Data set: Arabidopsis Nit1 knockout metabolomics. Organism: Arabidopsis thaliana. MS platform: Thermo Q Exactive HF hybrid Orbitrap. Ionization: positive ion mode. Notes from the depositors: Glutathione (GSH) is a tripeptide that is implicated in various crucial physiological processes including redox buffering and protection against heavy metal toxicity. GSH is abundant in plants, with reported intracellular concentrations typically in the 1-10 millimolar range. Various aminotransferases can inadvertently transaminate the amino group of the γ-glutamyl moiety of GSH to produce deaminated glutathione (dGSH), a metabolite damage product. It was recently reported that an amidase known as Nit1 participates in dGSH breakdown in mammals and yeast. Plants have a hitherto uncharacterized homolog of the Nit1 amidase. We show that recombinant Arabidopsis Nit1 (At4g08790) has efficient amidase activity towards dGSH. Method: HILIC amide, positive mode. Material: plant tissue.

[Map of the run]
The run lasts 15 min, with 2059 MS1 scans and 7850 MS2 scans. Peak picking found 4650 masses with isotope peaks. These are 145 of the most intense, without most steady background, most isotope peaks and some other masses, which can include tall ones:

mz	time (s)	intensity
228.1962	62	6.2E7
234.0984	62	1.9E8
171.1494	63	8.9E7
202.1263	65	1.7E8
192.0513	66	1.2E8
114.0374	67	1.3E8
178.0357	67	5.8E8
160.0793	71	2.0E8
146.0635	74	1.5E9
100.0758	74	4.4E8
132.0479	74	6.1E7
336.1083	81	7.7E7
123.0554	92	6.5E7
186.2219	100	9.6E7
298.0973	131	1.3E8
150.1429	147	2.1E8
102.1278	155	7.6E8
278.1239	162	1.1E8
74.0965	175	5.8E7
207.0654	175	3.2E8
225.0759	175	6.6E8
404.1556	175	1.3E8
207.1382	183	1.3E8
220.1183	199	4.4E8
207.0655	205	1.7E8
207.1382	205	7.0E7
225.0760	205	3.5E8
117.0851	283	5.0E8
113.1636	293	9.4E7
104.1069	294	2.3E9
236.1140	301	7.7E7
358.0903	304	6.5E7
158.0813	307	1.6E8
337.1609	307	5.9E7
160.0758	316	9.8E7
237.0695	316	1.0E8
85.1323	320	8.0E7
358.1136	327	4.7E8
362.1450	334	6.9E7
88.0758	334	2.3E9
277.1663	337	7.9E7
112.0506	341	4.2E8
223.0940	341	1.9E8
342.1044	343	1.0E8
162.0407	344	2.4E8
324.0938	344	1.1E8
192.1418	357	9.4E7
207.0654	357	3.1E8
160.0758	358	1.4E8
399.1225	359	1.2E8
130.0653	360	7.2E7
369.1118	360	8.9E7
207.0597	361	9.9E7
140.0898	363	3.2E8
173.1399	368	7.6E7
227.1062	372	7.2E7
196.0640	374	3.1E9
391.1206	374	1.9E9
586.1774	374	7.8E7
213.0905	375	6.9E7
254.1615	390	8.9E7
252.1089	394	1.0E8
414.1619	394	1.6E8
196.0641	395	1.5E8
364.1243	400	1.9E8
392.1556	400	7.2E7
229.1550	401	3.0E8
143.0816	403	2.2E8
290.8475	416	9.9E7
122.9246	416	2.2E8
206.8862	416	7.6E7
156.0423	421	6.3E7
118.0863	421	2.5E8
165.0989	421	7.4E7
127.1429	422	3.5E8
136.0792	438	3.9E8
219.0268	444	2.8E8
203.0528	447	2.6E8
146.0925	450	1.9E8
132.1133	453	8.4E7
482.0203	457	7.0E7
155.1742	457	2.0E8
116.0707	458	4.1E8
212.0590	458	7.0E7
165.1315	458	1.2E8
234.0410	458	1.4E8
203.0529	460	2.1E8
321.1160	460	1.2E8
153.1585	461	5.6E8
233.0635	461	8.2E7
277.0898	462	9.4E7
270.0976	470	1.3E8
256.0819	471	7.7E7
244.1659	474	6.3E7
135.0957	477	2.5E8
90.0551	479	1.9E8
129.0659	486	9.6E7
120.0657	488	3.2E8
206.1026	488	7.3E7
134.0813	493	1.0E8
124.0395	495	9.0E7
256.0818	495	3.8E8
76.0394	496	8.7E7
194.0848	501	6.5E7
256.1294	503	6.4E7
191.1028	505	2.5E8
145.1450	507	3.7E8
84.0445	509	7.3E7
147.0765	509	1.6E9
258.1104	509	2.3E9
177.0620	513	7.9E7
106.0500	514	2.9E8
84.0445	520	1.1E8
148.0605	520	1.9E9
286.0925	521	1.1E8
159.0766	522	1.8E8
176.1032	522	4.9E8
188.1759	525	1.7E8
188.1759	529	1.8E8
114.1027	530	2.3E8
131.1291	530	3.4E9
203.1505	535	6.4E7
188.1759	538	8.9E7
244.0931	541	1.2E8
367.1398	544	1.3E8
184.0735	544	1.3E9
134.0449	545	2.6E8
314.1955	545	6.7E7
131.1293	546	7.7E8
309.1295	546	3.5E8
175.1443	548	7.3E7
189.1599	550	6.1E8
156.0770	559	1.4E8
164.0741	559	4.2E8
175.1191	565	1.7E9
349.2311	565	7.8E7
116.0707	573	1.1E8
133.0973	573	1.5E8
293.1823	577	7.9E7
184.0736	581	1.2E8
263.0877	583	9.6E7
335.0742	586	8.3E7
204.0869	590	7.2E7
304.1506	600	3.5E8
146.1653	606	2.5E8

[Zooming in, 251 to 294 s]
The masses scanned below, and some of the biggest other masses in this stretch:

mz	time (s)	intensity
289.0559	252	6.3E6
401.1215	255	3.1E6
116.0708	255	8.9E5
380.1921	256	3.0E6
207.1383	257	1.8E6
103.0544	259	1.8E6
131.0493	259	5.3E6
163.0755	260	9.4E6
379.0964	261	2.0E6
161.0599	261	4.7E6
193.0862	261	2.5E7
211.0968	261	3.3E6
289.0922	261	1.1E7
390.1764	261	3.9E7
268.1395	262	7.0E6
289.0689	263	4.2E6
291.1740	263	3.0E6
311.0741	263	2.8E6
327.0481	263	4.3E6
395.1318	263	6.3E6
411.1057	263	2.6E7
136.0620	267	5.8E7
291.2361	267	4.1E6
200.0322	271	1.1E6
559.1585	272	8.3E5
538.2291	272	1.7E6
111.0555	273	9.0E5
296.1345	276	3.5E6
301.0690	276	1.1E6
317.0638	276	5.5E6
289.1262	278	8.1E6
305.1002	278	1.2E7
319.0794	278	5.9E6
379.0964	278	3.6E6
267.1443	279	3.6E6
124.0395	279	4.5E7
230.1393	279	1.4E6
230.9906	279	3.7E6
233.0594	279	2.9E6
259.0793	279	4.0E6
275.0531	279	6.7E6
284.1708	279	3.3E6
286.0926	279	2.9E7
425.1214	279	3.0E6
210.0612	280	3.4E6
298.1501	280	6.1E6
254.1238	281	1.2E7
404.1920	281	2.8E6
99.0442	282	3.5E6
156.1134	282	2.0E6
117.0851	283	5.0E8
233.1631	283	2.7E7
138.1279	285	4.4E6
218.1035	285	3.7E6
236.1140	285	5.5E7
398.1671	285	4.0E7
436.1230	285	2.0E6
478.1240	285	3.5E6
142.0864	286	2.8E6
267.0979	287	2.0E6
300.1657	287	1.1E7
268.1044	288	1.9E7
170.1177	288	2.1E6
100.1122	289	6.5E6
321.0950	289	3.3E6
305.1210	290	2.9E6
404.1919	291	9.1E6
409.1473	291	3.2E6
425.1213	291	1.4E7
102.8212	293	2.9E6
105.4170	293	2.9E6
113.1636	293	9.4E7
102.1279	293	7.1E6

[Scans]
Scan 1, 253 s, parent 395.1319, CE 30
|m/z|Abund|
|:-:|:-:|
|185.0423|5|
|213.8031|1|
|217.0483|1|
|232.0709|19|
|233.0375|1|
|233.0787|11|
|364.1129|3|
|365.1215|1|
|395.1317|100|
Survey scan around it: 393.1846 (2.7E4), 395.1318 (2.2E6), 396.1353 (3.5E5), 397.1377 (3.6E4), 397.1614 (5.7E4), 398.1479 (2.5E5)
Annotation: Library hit: Syringin; C17H24O9; [M+Na]+; COc1cc(C=CCO)cc(OC)c1OC1OC(CO)C(O)C(O)C1O. No standard was run, so an isomer is possible. Class: Organic oxygen compounds > Organooxygen compounds.
Fragment ions: 185.0423 C6H10NaO5+; 217.0483 C10H10NaO4+; 232.0709 C11H13NaO4+•; 233.0787 C11H14NaO4+; 364.1129 C16H21NaO8+•; 365.1215 C16H22NaO8+ (loss of CH2O); 395.1317 precursor

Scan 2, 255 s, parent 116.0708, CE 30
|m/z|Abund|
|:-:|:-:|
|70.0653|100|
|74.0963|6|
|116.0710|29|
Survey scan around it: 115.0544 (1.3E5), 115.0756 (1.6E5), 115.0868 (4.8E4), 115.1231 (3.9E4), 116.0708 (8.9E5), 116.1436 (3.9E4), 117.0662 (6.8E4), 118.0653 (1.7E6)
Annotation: Likely Proline, O=C(O)C1CCCN1 or a close isomer (C5H9NO2, [M+H]+). Confidence 0.79. Likely class: Carboxylic acids and derivatives.
Fragment ions: 70.0653 C4H8N+ (loss of CH2O2); 116.0710 precursor
Possible structures for C5H9NO2 [M+H]+ (probability): Proline, O=C(O)C1CCCN1 (0.39); 2-(prop-1-enylamino)acetic acid, CC=CNCC(=O)O (0.03); other (0.58)

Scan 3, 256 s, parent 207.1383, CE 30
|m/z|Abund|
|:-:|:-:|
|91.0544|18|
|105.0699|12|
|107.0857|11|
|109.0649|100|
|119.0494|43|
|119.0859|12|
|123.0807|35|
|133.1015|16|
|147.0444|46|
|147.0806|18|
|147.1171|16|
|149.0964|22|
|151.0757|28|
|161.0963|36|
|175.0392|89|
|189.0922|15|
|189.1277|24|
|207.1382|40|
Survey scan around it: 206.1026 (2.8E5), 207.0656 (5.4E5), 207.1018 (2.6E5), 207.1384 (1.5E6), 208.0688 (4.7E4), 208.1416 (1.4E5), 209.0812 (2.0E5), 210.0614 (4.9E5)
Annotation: Ion C13H19O2+, likely [M+H]+ of C13H18O2; structure open. Confidence 0.75.
Fragment ions: 91.0544 C7H7+; 105.0699 C8H9+; 107.0857 C8H11+; 109.0649 C7H9O+ (loss of C6H10O); 119.0494 C8H7O+ (loss of C5H12O); 119.0859 C9H11+ (loss of C4H8O2); 123.0807 C8H11O+ (loss of C5H8O); 133.1015 C10H13+ (loss of C3H6O2); 147.0806 C10H11O+ (loss of C3H8O); 147.1171 C11H15+ (loss of C2H4O2); 149.0964 C10H13O+ (loss of C3H6O); 151.0757 C9H11O2+ (loss of C4H8); 161.0963 C11H13O+ (loss of C2H6O); 189.1277 C13H17O+ (loss of H2O); 207.1382 precursor
Possible structures for C13H18O2 [M+H]+ (probability): CC1=CCC2(O1)C(C)=CC(=O)CC2(C)C (0.08); 3,5,5-trimethyl-4-[(E)-3-oxobut-1-enyl]cyclohex-2-en-1-one, CC(=O)C=CC1C(C)=CC(=O)CC1(C)C (0.08); CC1=CC2=CCC(C)(C)C2(O)CC(=O)C1 (0.04); other (0.80)

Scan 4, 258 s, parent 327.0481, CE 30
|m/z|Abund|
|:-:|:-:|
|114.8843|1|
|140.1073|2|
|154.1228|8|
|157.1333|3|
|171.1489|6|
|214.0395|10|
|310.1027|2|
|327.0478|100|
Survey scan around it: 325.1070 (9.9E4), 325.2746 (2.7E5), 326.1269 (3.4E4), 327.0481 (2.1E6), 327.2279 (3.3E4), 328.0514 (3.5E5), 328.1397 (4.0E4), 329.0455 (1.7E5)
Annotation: Composition C12H16KO8+; not identified further. This ion alone may not settle the call.

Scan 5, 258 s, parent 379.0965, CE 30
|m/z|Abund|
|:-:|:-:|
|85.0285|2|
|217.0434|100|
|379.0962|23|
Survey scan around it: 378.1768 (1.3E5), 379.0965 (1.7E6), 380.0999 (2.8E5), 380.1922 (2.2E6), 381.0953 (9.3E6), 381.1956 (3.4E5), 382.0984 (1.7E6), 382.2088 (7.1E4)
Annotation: Tentative composition C17H19N2O6S+. Confidence 0.67.
Fragment ions: 217.0434 C11H9N2OS+; 379.0962 precursor
Possible structures for C17H18N2O6S [M+H]+ (probability): Hydroxycamalexin-O-hexoside, OCC1OC(Oc2ccc3[nH]cc(-c4nccs4)c3c2)C(O)C(O)C1O (0.20); Cc1cc(-c2ccco2)c(C#N)c(=S)n1C1OC(CO)C(O)C(O)C1O (0.05); other (0.75)

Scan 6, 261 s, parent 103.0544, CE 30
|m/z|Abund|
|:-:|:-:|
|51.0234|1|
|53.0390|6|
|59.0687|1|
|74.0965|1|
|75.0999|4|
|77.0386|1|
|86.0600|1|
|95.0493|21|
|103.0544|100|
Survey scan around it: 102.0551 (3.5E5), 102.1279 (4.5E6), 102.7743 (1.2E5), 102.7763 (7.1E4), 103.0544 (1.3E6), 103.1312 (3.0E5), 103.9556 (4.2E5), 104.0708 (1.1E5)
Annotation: Composition C8H7+; not identified further.

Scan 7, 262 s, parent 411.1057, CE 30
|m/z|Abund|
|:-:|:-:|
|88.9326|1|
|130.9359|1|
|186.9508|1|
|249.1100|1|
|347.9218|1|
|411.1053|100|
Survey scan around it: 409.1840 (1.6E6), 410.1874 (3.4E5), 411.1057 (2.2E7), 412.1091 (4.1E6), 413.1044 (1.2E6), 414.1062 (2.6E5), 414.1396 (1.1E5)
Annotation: Comes out with scan 1, and together they fit one molecule, C17H24O9, as [M+Na]+ there and [M+K]+ here. Going by this scan only: Tentative composition C20H20NaO8+. This scan alone may not settle the call.

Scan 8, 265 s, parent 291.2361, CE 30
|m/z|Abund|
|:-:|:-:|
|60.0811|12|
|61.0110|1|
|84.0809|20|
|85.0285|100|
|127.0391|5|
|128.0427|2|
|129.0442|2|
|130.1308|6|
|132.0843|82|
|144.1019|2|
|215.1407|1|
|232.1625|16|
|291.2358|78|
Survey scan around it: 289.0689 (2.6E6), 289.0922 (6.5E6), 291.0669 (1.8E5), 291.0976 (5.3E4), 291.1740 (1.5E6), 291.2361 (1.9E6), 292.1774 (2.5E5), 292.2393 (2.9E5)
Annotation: Losses from the precursor: C3H9N to 232.1625. Fragments with one fitting formula: 85.0285 C4H5O2+, 84.0809 C5H10N+, 60.0811 C3H10N+. No formula scored well. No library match.

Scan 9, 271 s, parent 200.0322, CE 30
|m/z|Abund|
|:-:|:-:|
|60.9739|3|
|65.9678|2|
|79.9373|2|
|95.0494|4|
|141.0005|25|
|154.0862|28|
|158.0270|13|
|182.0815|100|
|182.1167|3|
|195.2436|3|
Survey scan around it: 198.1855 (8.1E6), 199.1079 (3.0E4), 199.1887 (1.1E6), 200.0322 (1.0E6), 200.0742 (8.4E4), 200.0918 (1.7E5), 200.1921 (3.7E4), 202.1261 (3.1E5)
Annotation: Composition C6H11KNO4+; not identified further. This ion alone may not settle the call. Some main peaks are unassigned, so the spectrum may be mixed.

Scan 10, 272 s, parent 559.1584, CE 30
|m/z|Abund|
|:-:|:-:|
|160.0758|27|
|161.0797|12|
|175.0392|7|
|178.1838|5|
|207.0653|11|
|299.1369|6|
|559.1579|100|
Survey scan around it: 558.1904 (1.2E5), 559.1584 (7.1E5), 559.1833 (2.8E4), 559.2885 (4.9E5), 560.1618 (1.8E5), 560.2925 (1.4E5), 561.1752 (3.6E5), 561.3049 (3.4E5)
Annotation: Composition C26H32KO11+; not identified further. This ion alone may not settle the call.

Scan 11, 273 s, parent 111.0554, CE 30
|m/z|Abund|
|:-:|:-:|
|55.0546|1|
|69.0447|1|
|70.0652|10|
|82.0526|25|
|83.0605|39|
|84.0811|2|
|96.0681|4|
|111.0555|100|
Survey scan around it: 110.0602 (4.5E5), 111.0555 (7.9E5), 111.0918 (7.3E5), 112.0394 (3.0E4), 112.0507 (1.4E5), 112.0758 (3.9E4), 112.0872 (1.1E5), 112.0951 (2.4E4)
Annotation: Likely Imidazole-4-acetaldehyde, O=CCc1c[nH]cn1 (C5H6N2O, [M+H]+). Confidence 0.72. Likely class: Azoles. The spectrum may be mixed.
Fragment ions: 83.0605 C4H7N2+ (loss of CO); 111.0555 precursor
Possible structures for C5H6N2O [M+H]+ (probability): Imidazole-4-acetaldehyde, O=CCc1c[nH]cn1 (0.72); other (0.28)

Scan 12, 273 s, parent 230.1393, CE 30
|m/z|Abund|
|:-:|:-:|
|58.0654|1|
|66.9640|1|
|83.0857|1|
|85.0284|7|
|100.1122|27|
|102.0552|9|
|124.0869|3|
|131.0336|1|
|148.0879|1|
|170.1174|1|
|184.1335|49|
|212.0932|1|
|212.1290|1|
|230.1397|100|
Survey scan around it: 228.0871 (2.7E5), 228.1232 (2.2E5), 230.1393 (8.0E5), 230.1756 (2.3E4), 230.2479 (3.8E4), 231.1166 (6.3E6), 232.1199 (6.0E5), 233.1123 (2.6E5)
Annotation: Tentatively 2-(cyclohexylamino)pentanedioic acid, O=C(O)CCC(NC1CCCCC1)C(=O)O (C11H19NO4, [M+H]+). Confidence 0.61.
Fragment ions: 85.0284 C4H5O2+; 100.1122 C6H14N+; 102.0552 C4H8NO2+; 184.1335 C10H18NO2+ (loss of CH2O2); 230.1397 precursor
Possible structures for C11H19NO4 [M+H]+ (probability): 2-(cyclohexylamino)pentanedioic acid, O=C(O)CCC(NC1CCCCC1)C(=O)O (0.61); other (0.39)

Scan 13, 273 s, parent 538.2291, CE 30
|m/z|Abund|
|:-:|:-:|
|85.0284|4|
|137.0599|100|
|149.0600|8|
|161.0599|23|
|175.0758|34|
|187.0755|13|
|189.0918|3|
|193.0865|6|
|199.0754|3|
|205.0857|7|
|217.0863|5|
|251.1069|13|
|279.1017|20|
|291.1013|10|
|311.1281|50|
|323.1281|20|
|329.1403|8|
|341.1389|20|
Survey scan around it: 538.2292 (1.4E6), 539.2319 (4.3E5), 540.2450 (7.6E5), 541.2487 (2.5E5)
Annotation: Level 2: Dehydrodiconiferyl alcohol 4-O-beta-D-glucopyranoside | C26H32O11 | [M+NH4]+ | COc1cc(C2Oc3c(OC)cc(C=CCO)cc3C2CO)ccc1OC1OC(CO)C(O)C(O)C1O A positional isomer or stereoisomer could give the same spectrum.
Fragment ions: 85.0284 C4H5O2+; 137.0599 C8H9O2+; 149.0600 C9H9O2+; 161.0599 C10H9O2+; 175.0758 C11H11O2+; 187.0755 C12H11O2+; 193.0865 C11H13O3+; 199.0754 C13H11O2+; 205.0857 C12H13O3+; 217.0863 C13H13O3+; 251.1069 C17H15O2+; 279.1017 C18H15O3+; 291.1013 C19H15O3+; 311.1281 C19H19O4+; 341.1389 C20H21O5+

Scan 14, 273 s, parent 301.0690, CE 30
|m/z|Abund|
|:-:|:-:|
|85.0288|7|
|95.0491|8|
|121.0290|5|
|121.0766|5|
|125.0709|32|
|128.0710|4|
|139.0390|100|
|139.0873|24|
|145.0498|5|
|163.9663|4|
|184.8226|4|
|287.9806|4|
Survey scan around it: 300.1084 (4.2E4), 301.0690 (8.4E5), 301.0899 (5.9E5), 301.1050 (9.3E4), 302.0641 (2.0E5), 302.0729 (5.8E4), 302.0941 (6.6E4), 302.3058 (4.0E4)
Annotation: Ion C11H18KO7+, likely [M+K]+ of C11H18O7; structure open. This ion alone may not settle the call. Confidence 0.88.
Fragment ions: 85.0288 C4H5O2+; 95.0491 C6H7O+; 121.0290 C7H5O2+; 139.0390 C7H7O3+; 145.0498 C6H9O4+

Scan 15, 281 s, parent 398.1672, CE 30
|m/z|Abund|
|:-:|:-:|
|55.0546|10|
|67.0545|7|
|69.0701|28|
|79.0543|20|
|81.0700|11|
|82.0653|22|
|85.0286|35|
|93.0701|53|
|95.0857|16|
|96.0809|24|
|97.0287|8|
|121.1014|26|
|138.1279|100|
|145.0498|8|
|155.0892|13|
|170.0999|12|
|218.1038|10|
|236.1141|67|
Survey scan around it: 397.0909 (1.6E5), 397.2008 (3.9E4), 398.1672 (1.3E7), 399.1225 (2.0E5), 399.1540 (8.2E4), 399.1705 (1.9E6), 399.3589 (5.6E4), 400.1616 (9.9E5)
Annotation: [M+H]+ of C16H31NO6S2; a weak lead is 8-methylthiooctylglucosinolate, CSCCCCCCCCC(=NO)SC1OC(CO)C(O)C(O)C1O or something close to it. Confidence 0.63. Likely class: Organooxygen compounds.
Fragment ions: 55.0546 C4H7+; 67.0545 C5H7+; 69.0701 C5H9+; 79.0543 C6H7+; 81.0700 C6H9+; 82.0653 C5H8N+; 85.0286 C4H5O2+; 93.0701 C7H9+; 95.0857 C7H11+; 96.0809 C6H10N+; 97.0287 C5H5O2+; 121.1014 C9H13+; 138.1279 C9H16N+; 145.0498 C6H9O4+; 155.0892 C9H15S+; 170.0999 C9H16NS+; 218.1038 C10H20NS2+; 236.1141 C10H22NOS2+
Possible structures for C16H31NO6S2 [M+H]+ (probability): 8-methylthiooctylglucosinolate, CSCCCCCCCCC(=NO)SC1OC(CO)C(O)C(O)C1O (0.32); other (0.68)

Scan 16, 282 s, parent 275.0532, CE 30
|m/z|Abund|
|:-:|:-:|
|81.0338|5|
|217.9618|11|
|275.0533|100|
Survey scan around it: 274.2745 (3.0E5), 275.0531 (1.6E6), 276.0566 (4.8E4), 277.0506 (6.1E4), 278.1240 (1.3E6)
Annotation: Composition C9H16KO7+; not identified further. This ion alone may not settle the call.

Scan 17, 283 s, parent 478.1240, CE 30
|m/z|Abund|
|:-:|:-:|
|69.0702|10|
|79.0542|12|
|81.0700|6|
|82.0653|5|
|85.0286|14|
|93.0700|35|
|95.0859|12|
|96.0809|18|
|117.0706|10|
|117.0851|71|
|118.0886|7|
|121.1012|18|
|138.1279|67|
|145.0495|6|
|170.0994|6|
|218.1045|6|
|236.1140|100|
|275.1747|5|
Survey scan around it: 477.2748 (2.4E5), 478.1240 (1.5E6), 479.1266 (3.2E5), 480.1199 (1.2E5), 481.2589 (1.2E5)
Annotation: Likely (Methylsulfanyl)octyl glucosinolate, CSCCCCCCCCC(=NOS(=O)(=O)O)SC1OC(CO)C(O)C(O)C1O or a close isomer (C16H31NO9S3, [M+H]+). Confidence 0.74. Likely class: Organooxygen compounds.
Fragment ions: 69.0702 C5H9+; 79.0542 C6H7+; 81.0700 C6H9+; 82.0653 C5H8N+; 85.0286 C4H5O2+; 93.0700 C7H9+; 95.0859 C7H11+; 96.0809 C6H10N+; 117.0706 C9H9+; 121.1012 C9H13+; 138.1279 C9H16N+; 145.0495 C6H9O4+; 170.0994 C9H16NS+
Possible structures for C16H31NO9S3 [M+H]+ (probability): (Methylsulfanyl)octyl glucosinolate, CSCCCCCCCCC(=NOS(=O)(=O)O)SC1OC(CO)C(O)C(O)C1O (0.36); other (0.64)

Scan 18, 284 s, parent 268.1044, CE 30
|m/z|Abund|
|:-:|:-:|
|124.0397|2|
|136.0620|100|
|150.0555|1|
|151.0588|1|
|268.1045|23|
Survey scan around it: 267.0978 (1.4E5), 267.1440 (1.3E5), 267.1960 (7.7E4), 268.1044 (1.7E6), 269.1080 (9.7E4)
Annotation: Likely Adenosine, Nc1ncnc2c1ncn2C1OC(CO)C(O)C1O (C10H13N5O4, [M+H]+). Confidence 0.73.
Fragment ions: 136.0620 C5H6N5+ protonated adenine; 268.1045 precursor
Possible structures for C10H13N5O4 [M+H]+ (probability): Adenosine, Nc1ncnc2c1ncn2C1OC(CO)C(O)C1O (0.73); other (0.27)

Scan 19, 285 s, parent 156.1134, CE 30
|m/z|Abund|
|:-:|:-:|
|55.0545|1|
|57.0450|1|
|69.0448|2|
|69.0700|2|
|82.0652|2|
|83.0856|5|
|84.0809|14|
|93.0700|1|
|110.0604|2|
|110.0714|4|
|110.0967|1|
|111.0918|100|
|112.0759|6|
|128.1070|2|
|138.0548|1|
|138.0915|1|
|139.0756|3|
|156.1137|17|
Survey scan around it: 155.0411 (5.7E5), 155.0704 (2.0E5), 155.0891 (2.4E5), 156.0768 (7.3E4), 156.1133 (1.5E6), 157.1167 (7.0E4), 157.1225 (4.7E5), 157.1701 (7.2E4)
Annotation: Ion C7H14N3O+, likely [M+H]+ of C7H13N3O; structure open. Confidence 0.72.
Fragment ions: 83.0856 C6H11+ (loss of CH3N3O); 84.0809 C5H10N+ (loss of C2H4N2O); 111.0918 C6H11N2+ (loss of CH3NO); 112.0759 C6H10NO+ (loss of CH4N2); 156.1137 precursor

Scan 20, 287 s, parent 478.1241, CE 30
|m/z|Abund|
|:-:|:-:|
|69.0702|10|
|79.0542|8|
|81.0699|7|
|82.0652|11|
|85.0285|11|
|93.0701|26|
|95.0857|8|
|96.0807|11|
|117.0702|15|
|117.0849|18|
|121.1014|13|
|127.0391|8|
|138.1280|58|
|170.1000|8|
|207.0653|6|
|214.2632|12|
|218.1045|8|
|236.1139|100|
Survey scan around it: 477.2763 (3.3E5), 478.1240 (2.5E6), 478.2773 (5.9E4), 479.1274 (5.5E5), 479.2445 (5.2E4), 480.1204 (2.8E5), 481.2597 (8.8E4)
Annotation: Tentatively (Methylsulfanyl)octyl glucosinolate, CSCCCCCCCCC(=NOS(=O)(=O)O)SC1OC(CO)C(O)C(O)C1O (C16H31NO9S3, [M+H]+). Confidence 0.52. Likely class: Organooxygen compounds.
Fragment ions: 69.0702 C5H9+; 79.0542 C6H7+; 81.0699 C6H9+; 82.0652 C5H8N+; 85.0285 C4H5O2+; 93.0701 C7H9+; 95.0857 C7H11+; 96.0807 C6H10N+; 117.0702 C9H9+; 121.1014 C9H13+; 127.0391 C6H7O3+; 138.1280 C9H16N+; 170.1000 C9H16NS+; 207.0653 C11H11O4+
Possible structures for C16H31NO9S3 [M+H]+ (probability): (Methylsulfanyl)octyl glucosinolate, CSCCCCCCCCC(=NOS(=O)(=O)O)SC1OC(CO)C(O)C(O)C1O (0.52); other (0.48)

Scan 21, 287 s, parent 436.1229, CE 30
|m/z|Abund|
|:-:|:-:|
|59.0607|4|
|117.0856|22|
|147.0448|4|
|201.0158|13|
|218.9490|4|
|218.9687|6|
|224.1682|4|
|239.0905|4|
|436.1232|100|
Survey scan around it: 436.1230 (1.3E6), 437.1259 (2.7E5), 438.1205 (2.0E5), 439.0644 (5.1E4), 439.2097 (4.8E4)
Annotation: Comes out with scan 15, and together they fit one molecule, C16H31NO6S2, as [M+H]+ there and [M+K]+ here. The ion is then C16H31KNO6S2+.

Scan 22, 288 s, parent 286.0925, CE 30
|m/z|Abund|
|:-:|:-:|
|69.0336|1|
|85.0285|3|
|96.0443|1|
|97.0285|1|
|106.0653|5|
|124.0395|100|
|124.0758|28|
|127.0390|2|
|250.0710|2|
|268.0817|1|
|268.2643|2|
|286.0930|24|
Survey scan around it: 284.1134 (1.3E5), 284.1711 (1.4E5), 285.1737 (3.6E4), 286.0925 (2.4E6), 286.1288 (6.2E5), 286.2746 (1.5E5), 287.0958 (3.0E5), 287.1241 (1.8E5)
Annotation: Composition C12H16NO7+; not identified further. Confidence 1.00.
Fragment ions: 106.0653 C7H8N+; 124.0395 C6H6NO2+; 124.0758 C7H10NO+; 286.0930 precursor
Possible structures for C12H16NO7 [M]+ (probability): N-Glucosylnicotinate, O=C(O)c1ccc[n+](C2OC(CO)C(O)C(O)C2O)c1 (0.24); other (0.76)

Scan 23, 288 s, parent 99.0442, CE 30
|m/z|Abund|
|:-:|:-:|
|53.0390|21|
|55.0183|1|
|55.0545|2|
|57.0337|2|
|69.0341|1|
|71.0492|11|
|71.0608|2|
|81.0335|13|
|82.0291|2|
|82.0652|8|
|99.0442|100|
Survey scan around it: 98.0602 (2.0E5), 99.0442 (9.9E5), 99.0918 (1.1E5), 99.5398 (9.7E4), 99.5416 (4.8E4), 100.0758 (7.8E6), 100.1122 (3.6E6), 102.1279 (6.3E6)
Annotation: Ion C5H7O2+, likely [M+H]+ of C5H6O2; structure open. Confidence 0.97.
Fragment ions: 53.0390 C4H5+ (loss of CH2O2); 55.0183 C3H3O+ (loss of C2H4O); 55.0545 C4H7+ (loss of CO2); 57.0337 C3H5O+ (loss of C2H2O); 69.0341 C4H5O+ (loss of CH2O); 71.0492 C4H7O+ (loss of CO); 81.0335 C5H5O+ (loss of H2O); 99.0442 precursor

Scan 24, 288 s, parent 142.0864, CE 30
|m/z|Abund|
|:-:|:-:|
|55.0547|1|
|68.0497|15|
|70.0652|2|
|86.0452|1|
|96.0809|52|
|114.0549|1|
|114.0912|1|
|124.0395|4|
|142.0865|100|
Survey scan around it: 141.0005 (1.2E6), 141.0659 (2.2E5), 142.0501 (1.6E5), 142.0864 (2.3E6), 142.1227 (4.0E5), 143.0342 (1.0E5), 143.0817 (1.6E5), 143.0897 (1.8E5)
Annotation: Composition C7H12NO2+; not identified further. Confidence 1.00. Likely class: Carboxylic acids and derivatives.
Fragment ions: 68.0497 C4H6N+ (loss of C3H6O2); 70.0652 C4H8N+ (loss of C3H4O2); 96.0809 C6H10N+ (loss of CH2O2); 142.0865 precursor

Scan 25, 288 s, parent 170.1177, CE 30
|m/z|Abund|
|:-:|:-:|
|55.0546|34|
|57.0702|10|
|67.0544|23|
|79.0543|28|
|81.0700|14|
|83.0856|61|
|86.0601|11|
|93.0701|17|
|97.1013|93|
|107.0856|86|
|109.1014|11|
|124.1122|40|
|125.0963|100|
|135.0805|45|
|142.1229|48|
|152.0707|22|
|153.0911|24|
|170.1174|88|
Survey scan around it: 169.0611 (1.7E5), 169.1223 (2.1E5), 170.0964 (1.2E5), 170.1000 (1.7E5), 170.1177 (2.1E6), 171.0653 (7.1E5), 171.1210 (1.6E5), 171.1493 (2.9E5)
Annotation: Composition C9H16NO2+; not identified further. Confidence 1.00.
Fragment ions: 55.0546 C4H7+; 57.0702 C4H9+; 67.0544 C5H7+; 79.0543 C6H7+ (loss of C3H9NO2); 81.0700 C6H9+ (loss of C3H7NO2); 83.0856 C6H11+ (loss of C3H5NO2); 86.0601 C4H8NO+ (loss of C5H8O); 93.0701 C7H9+ (loss of C2H7NO2); 97.1013 C7H13+ (loss of C2H3NO2); 107.0856 C8H11+ (loss of CH5NO2); 109.1014 C8H13+ (loss of CH3NO2); 124.1122 C8H14N+ (loss of CH2O2); 125.0963 C8H13O+ (loss of CH3NO); 135.0805 C9H11O+ (loss of H2O + NH3); 142.1229 C8H16NO+ (loss of CO); 153.0911 C9H13O2+ (loss of NH3); 170.1174 precursor
Possible structures for C9H17NO3 [M+H-H2O]+ (probability): 9-amino-9-oxononanoic acid, NC(=O)CCCCCCCC(=O)O (0.10); other (0.90)

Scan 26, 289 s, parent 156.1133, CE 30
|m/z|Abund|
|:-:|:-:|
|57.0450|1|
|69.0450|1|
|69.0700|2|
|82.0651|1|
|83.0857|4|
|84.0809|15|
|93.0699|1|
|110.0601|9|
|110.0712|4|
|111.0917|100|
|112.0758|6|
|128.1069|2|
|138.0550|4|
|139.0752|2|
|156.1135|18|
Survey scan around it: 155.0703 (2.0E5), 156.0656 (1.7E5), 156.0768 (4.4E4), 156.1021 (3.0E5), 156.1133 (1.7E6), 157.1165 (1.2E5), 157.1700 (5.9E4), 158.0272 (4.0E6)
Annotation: Ion C7H14N3O+, likely [M+H]+ of C7H13N3O; structure open. Confidence 0.71. Likely class: Carboxylic acids and derivatives.
Fragment ions: 84.0809 C5H10N+ (loss of C2H4N2O); 110.0601 C6H8NO+ (loss of CH6N2); 111.0917 C6H11N2+ (loss of CH3NO); 112.0758 C6H10NO+ (loss of CH4N2); 156.1135 precursor

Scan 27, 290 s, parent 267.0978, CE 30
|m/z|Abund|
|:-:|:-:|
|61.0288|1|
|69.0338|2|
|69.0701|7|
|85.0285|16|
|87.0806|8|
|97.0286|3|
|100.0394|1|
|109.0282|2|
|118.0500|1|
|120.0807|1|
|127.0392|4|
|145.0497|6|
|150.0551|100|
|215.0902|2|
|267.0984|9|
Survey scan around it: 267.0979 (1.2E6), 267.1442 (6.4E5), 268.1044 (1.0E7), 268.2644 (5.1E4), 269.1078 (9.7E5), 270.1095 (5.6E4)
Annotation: Ion C12H15N2O5+, likely [M+H]+ of C12H14N2O5; structure open. Confidence 0.96.
Fragment ions: 69.0701 C5H9+; 85.0285 C4H5O2+; 87.0806 C5H11O+; 127.0392 C6H7O3+; 145.0497 C6H9O4+; 150.0551 C8H8NO2+; 267.0984 precursor
Possible structures for C12H14N2O5 [M+H]+ (probability): O=C(O)CCC(=O)NC(Cc1ccncc1)C(=O)O (in silico) (0.16); other (0.84)

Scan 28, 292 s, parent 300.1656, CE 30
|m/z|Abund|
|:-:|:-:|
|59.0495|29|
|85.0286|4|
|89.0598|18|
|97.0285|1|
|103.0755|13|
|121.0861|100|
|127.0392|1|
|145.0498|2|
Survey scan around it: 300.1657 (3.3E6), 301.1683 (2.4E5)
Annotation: Composition C11H26NO8+; not identified further. Confidence 1.00.
Fragment ions: 59.0495 C3H7O+; 85.0286 C4H5O2+; 89.0598 C4H9O2+; 103.0755 C5H11O2+; 121.0861 C5H13O3+

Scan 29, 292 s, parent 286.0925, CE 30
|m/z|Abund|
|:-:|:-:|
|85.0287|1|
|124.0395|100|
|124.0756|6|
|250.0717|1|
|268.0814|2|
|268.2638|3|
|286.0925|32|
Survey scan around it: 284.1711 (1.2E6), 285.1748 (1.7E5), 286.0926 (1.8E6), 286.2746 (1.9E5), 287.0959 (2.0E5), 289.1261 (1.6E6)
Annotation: Ion C12H16NO7+, likely [M+H]+ of C12H15NO7; structure open. Confidence 0.98. Likely class: Pyridines and derivatives.
Fragment ions: 124.0395 C6H6NO2+; 124.0756 C7H10NO+; 286.0925 precursor
Possible structures for C12H15NO7 [M+H]+ (probability): O=CC(O)C(O)C(O)C(O)COC(=O)c1ccncc1 (0.26); Buchananine, O=C(OCC1OC(O)C(O)C(O)C1O)c1cccnc1 (0.06); other (0.68)

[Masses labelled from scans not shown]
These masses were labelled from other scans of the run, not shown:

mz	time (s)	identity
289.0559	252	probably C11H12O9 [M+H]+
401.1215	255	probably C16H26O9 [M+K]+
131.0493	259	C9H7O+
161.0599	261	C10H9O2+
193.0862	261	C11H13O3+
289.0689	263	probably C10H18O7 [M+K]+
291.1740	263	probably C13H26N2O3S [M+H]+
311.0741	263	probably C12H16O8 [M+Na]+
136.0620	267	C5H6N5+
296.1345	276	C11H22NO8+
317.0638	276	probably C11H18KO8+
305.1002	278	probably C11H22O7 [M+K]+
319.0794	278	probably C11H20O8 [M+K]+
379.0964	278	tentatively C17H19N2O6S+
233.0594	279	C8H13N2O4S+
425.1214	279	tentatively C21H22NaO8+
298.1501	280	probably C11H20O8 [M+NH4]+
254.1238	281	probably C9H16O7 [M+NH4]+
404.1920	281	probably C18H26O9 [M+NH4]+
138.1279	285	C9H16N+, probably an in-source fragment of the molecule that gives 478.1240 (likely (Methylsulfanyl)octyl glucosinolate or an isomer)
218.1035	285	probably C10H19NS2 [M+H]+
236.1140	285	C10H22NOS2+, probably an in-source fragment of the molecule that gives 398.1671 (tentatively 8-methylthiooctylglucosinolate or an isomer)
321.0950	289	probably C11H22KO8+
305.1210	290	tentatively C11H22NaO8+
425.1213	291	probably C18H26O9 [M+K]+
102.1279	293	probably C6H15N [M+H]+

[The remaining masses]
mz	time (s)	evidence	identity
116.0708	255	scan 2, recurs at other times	likely Proline or an isomer, C5H9NO2 [M+H]+ (perhaps background, or a peak's tail)
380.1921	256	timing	probably [M+NH4]+ of the molecule that gives 401.1215 (C16H26O9)
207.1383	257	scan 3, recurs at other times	probably C13H18O2 [M+H]+ (perhaps background, or a peak's tail)
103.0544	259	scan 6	probably C8H7+
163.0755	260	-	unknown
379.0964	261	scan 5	tentatively C17H19N2O6S+
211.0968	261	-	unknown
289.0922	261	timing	probably [M+H]+ of the molecule that gives 311.0741 (C12H16O8)
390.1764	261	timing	probably [M+NH4]+ of the molecule that gives 395.1318 (putatively Syringin or an isomer)
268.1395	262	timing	probably [M+NH4]+ of the molecule that gives 289.0689 (C10H18O7)
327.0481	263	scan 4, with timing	probably [M+K]+ of the molecule that gives 311.0741 (C12H16O8)
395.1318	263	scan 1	putatively Syringin or an isomer, C17H24O9 [M+Na]+
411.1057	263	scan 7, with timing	tentatively C20H20NaO8+, though it may just be [M+K]+ of the molecule that gives 395.1318 (putatively Syringin or an isomer)
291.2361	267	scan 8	unknown
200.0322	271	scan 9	probably C6H11KNO4+ (the spectrum may be mixed)
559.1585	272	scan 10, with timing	probably [M+K]+ of the molecule that gives 538.2291 (C26H32O11)
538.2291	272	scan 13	putatively Dehydrodiconiferyl alcohol 4-O-beta-D-glucopyranoside or an isomer, C26H32O11 [M+NH4]+
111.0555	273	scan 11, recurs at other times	likely Imidazole-4-acetaldehyde, C5H6N2O [M+H]+ (the spectrum may be mixed) (perhaps background, or a peak's tail)
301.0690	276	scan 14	probably C11H18O7 [M+K]+
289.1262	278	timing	probably [M+Na]+ of the molecule that gives 305.1002 (C11H22O7)
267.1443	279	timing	probably [M+H]+ of the molecule that gives 305.1002 (C11H22O7)
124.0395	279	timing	probably an in-source fragment of the molecule that gives 286.0926 (C12H15NO7)
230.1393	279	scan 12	tentatively 2-(cyclohexylamino)pentanedioic acid, C11H19NO4 [M+H]+
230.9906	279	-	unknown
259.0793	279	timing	probably [M+Na]+ of the molecule that gives 254.1238 (C9H16O7)
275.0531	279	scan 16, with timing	probably [M+K]+ of the molecule that gives 254.1238 (C9H16O7)
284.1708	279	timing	probably [M+NH4]+ of the molecule that gives 305.1002 (C11H22O7)
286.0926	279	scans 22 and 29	probably C12H15NO7 [M+H]+
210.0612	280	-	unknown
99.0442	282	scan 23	probably C5H6O2 [M+H]+
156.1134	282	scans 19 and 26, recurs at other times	probably C7H13N3O [M+H]+ (perhaps background, or a peak's tail)
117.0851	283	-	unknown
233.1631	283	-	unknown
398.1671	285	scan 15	tentatively 8-methylthiooctylglucosinolate or an isomer, C16H31NO6S2 [M+H]+
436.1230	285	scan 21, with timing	probably [M+K]+ of the molecule that gives 398.1671 (tentatively 8-methylthiooctylglucosinolate or an isomer)
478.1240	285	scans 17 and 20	likely (Methylsulfanyl)octyl glucosinolate or an isomer, C16H31NO9S3 [M+H]+
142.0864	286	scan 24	C7H12NO2+
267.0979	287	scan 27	probably C12H14N2O5 [M+H]+
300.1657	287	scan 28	C11H26NO8+
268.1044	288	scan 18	likely Adenosine, C10H13N5O4 [M+H]+
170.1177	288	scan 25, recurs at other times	C9H16NO2+ (perhaps background, or a peak's tail)
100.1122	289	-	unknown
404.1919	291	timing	probably [M+NH4]+ of the molecule that gives 425.1213 (C18H26O9)
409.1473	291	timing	probably [M+Na]+ of the molecule that gives 425.1213 (C18H26O9)
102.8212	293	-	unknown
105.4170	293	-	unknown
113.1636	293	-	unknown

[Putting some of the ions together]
- At 255 s, 2 masses probably come from one molecule, C16H26O9: 401.1215 [M+K]+ and 380.1921 [M+NH4]+.
- At 263 s, 2 masses probably come from one molecule, putatively Syringin or an isomer (C17H24O9): 395.1318 [M+Na]+ and 390.1764 [M+NH4]+.
- At 263 s, 2 masses probably come from one molecule, C10H18O7: 289.0689 [M+K]+ and 268.1395 [M+NH4]+.
- At 263 s, 3 masses probably come from one molecule, C12H16O8: 311.0741 [M+Na]+, 289.0922 [M+H]+ and 327.0481 [M+K]+.
- At 272 s, 2 masses probably come from one molecule, putatively Dehydrodiconiferyl alcohol 4-O-beta-D-glucopyranoside or an isomer (C26H32O11): 538.2291 [M+NH4]+ and 559.1585 [M+K]+.
- At 278 s, 4 masses probably come from one molecule, C11H22O7: 305.1002 [M+K]+, 267.1443 [M+H]+, 289.1262 [M+Na]+ and 284.1708 [M+NH4]+.
- At 279 s, 2 masses probably come from one molecule, C12H15NO7: 286.0926 [M+H]+ and 124.0395 fragment.
- At 281 s, 3 masses probably come from one molecule, C9H16O7: 254.1238 [M+NH4]+, 259.0793 [M+Na]+ and 275.0531 [M+K]+.
- At 285 s, 2 masses probably come from one molecule, likely (Methylsulfanyl)octyl glucosinolate or an isomer (C16H31NO9S3): 478.1240 [M+H]+ and 138.1279 fragment.
- At 285 s, 3 masses probably come from one molecule, tentatively 8-methylthiooctylglucosinolate or an isomer (C16H31NO6S2): 398.1671 [M+H]+, 436.1230 [M+K]+ and 236.1140 fragment.
- At 291 s, 3 masses probably come from one molecule, C18H26O9: 425.1213 [M+K]+, 409.1473 [M+Na]+ and 404.1919 [M+NH4]+.